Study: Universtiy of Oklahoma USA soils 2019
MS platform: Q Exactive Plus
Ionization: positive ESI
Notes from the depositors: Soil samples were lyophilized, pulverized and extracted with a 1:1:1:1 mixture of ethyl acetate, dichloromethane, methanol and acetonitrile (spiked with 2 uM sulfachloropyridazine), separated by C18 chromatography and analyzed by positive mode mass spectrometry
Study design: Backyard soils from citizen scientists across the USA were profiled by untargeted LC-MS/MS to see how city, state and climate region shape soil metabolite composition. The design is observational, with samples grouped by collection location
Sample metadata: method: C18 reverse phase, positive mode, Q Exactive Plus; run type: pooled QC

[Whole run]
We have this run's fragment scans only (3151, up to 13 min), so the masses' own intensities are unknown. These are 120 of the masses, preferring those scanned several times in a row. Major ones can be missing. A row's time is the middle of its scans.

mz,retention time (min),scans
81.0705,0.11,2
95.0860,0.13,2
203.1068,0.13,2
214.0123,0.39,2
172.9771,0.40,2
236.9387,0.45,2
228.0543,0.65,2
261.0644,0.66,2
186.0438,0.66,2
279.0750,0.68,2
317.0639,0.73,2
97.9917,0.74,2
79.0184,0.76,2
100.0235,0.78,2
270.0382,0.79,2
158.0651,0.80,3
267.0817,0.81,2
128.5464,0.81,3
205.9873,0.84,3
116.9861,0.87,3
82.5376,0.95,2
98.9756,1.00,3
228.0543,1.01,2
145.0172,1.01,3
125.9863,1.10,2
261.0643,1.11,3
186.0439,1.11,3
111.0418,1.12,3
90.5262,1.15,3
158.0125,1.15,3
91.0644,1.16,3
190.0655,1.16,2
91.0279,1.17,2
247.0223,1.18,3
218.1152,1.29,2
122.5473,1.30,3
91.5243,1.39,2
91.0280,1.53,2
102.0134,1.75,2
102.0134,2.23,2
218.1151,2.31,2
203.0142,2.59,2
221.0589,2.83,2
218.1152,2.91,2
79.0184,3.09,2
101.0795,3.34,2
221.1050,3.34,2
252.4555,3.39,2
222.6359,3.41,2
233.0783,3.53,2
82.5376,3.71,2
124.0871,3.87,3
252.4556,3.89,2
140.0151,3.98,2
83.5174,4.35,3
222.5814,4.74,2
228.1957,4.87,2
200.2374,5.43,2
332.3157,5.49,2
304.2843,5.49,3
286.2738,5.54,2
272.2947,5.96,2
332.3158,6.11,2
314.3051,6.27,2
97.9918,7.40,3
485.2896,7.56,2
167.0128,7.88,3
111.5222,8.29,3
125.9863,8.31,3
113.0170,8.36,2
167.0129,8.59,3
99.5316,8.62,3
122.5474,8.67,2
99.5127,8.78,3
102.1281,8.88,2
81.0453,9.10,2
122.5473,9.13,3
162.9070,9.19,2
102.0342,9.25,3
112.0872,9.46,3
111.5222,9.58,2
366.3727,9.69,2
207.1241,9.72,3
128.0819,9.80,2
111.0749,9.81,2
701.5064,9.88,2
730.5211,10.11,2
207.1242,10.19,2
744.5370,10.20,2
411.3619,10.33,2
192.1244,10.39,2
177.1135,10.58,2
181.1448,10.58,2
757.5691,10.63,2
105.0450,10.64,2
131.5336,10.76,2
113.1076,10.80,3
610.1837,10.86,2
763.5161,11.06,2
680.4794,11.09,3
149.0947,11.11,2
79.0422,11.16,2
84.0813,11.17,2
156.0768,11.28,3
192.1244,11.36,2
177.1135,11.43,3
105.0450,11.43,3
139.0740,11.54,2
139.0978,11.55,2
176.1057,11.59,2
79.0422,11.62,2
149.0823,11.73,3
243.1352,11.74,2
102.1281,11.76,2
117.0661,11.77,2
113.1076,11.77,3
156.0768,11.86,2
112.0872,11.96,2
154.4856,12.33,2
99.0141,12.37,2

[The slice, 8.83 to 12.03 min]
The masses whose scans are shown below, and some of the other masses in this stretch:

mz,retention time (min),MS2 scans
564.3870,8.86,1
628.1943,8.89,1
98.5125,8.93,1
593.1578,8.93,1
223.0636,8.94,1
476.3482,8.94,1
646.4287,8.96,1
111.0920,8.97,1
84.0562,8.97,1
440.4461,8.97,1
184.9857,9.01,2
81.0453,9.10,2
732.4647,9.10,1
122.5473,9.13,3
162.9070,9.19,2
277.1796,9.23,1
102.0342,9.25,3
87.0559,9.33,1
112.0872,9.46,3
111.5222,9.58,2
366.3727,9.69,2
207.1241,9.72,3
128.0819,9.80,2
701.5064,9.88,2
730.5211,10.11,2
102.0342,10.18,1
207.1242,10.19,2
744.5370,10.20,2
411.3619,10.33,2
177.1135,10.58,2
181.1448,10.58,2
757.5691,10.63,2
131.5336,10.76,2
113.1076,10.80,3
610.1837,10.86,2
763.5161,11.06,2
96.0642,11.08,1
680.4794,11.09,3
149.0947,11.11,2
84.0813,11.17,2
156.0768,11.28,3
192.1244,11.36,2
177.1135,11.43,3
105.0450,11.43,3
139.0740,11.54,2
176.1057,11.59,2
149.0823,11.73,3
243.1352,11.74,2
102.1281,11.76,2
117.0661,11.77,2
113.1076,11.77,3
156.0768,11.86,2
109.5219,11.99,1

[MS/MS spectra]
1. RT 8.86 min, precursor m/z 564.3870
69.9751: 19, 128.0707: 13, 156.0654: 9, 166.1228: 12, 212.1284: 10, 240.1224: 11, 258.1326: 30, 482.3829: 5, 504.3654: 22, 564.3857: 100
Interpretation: Ion C30H55NNaO7+, likely [M+Na]+ of C30H55NO7; structure open. Confidence 0.72.
Annotated peaks: 128.0707 C6H10NO2+; 156.0654 C7H10NO3+; 166.1228 C10H16NO+; 212.1284 C11H18NO3+; 258.1326 C10H21NNaO5+; 504.3654 C28H51NNaO5+ loss of C2H4O2; 564.3857 precursor

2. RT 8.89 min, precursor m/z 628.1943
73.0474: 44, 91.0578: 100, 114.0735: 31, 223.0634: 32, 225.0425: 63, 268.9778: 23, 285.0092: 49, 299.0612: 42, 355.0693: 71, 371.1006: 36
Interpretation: Likely siloxane background ion. Confidence 0.95.

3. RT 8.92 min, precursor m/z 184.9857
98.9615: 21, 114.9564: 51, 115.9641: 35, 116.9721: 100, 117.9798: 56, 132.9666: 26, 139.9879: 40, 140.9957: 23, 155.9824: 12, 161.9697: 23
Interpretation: Likely inorganic or metal-containing ion. Confidence 0.80.

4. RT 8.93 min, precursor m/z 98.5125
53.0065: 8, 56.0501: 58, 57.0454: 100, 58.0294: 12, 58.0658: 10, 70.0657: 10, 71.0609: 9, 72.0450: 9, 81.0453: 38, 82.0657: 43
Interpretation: No annotation.

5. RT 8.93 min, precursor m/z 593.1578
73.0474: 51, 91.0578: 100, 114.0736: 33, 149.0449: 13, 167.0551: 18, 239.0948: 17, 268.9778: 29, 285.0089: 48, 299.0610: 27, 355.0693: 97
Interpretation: Likely siloxane background ion. Confidence 0.95.

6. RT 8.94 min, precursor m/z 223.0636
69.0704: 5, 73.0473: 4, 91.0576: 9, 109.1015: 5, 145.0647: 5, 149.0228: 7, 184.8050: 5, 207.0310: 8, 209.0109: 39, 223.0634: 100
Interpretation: Likely metal adduct ion. Confidence 0.55.

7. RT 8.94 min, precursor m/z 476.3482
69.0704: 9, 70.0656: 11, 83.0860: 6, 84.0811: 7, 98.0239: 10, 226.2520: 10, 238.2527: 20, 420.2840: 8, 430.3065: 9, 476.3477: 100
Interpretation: Ion formula probably C27H46N3O4+. Confidence 0.78.
Annotated peaks: 69.0704 C5H9+; 70.0656 C4H8N+; 83.0860 C6H11+; 84.0811 C5H10N+; 98.0239 C4H4NO2+; 238.2527 C16H32N+; 430.3065 C25H40N3O3+ loss of C2H6O; 476.3477 precursor

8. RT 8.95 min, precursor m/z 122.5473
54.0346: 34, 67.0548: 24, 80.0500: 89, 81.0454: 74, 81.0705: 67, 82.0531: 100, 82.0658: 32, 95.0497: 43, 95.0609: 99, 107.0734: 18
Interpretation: No confident match or formula.

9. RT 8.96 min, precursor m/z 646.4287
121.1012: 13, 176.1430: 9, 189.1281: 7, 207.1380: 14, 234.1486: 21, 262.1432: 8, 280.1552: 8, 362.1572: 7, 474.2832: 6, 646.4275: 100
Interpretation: Ion formula probably C35H61NNaO8+. This scan alone may not settle the call. Confidence 0.70.
Annotated peaks: 121.1012 C9H13+; 176.1430 C12H18N+; 189.1281 C13H17O+; 207.1380 C13H19O2+; 234.1486 C14H20NO2+; 262.1432 C15H20NO3+; 280.1552 C15H22NO4+; 362.1572 C17H25NNaO6+; 474.2832 C25H41NNaO6+ loss of C10H20O2; 646.4275 precursor

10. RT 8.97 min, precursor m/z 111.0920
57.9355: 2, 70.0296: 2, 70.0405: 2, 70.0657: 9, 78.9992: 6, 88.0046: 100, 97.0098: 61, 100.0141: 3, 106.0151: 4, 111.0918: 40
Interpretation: Composition C6H11N2+; not identified further. This scan alone may not settle the call. Much of the strong signal is not assigned to this ion.

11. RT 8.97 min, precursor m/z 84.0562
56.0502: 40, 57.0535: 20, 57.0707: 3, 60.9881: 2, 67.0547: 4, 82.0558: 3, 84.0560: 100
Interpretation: Small ions: 67.0547 C5H7+, 56.0502 C3H6N+.

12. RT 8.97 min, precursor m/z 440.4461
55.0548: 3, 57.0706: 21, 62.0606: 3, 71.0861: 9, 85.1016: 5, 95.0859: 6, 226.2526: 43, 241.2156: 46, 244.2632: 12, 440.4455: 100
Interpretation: Ion C28H58NO2+, likely [M+H]+ of C28H57NO2; structure open. Confidence 0.99. Class: Fatty Acyls.
Annotated peaks: 55.0548 C4H7+; 57.0706 C4H9+; 62.0606 C2H8NO+; 71.0861 C5H11+; 85.1016 C6H13+; 95.0859 C7H11+; 226.2526 C15H32N+; 244.2632 C15H34NO+ loss of C13H24O; 440.4455 precursor

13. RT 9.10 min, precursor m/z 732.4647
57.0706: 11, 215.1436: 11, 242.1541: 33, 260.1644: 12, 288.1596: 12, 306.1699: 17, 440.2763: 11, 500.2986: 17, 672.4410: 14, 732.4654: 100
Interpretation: Small ions: 57.0706 C4H9+.

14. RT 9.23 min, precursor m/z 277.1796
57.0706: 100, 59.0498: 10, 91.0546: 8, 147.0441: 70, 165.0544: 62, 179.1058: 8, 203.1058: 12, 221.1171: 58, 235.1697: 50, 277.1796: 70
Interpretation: [M+H]+ of C17H24O3; best candidate, uncertain: 3,5-Di-tert-butyl-4-hydroxycinnamic acid, (E)-, CC(C)(C)c1cc(C=CC(=O)O)cc(C(C)(C)C)c1O. Confidence 0.68. Class: Cinnamic acids and derivatives.
Annotated peaks: 57.0706 C4H9+; 59.0498 C3H7O+; 91.0546 C7H7+ loss of C10H18O3; 147.0441 C9H7O2+ loss of C8H18O; 165.0544 C9H9O3+ loss of C8H16; 221.1171 C13H17O3+ loss of C4H8; 235.1697 C15H23O2+ loss of C2H2O; 277.1796 precursor
Ranked candidates for C17H24O3 [M+H]+: 3,5-Di-tert-butyl-4-hydroxycinnamic acid, (E)-, CC(C)(C)c1cc(C=CC(=O)O)cc(C(C)(C)C)c1O (0.68); 6,8-ditert-butyl-2-hydroxy-2,3-dihydrochromen-4-one, CC(C)(C)c1cc2c(c(C(C)(C)C)c1)OC(O)CC2=O (0.04); none of these (0.28)

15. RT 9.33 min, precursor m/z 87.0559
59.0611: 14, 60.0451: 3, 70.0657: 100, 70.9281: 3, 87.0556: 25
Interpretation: Losses from the precursor: CO to 59.0611. Small ions: 59.0611 C2H7N2+.

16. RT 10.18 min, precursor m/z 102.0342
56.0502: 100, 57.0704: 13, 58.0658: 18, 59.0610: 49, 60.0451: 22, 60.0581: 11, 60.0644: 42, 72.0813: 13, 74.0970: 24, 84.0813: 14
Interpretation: No annotation.

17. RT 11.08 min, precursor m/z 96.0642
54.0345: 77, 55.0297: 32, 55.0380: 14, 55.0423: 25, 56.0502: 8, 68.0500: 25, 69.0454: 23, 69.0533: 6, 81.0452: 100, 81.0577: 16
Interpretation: Not annotated.

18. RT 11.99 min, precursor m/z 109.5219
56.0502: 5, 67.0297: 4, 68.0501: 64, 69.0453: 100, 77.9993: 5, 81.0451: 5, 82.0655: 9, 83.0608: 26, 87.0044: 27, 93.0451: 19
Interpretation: Not annotated.

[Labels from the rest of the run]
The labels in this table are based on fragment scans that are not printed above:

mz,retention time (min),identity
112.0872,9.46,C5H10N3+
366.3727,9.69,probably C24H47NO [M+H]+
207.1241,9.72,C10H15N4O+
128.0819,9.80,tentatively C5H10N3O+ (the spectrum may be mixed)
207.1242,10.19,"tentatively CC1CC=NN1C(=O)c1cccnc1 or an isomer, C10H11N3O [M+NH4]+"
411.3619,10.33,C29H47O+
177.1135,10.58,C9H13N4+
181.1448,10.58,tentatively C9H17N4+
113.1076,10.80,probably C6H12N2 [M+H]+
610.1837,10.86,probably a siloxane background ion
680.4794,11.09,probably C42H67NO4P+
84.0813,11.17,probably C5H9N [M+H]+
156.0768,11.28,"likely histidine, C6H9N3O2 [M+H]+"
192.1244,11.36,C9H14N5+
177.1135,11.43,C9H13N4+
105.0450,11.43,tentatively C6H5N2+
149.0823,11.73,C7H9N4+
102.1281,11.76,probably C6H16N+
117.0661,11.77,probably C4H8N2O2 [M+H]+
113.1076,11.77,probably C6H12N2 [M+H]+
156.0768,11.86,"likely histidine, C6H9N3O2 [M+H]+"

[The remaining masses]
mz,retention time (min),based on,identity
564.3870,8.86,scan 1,probably C30H55NO7 [M+Na]+
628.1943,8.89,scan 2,probably a siloxane background ion
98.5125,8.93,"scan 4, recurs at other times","no label (perhaps background, or a peak's tail)"
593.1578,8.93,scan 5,probably a siloxane background ion
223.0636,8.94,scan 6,probably a metal adduct ion
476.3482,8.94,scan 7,tentatively C27H46N3O4+
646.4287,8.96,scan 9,tentatively C35H61NNaO8+
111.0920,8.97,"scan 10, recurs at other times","probably C6H11N2+ (the spectrum may be mixed) (perhaps background, or a peak's tail)"
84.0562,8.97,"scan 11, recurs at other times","no label (perhaps background, or a peak's tail)"
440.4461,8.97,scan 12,probably C28H57NO2 [M+H]+
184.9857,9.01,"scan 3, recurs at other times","probably an inorganic or metal-containing ion (perhaps background, or a peak's tail)"
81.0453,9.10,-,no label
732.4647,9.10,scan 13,no label
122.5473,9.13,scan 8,no label
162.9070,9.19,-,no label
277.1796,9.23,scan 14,"tentatively 3,5-Di-tert-butyl-4-hydroxycinnamic acid, (E)-, C17H24O3 [M+H]+, usually a lab contaminant"
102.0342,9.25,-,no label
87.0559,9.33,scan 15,no label
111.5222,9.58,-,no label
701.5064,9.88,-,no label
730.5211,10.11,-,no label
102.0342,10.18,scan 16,no label
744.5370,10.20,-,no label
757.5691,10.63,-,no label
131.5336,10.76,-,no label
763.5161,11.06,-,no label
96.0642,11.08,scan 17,no label
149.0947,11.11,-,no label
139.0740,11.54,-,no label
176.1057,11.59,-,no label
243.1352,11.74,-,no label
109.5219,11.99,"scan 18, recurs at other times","no label (perhaps background, or a peak's tail)"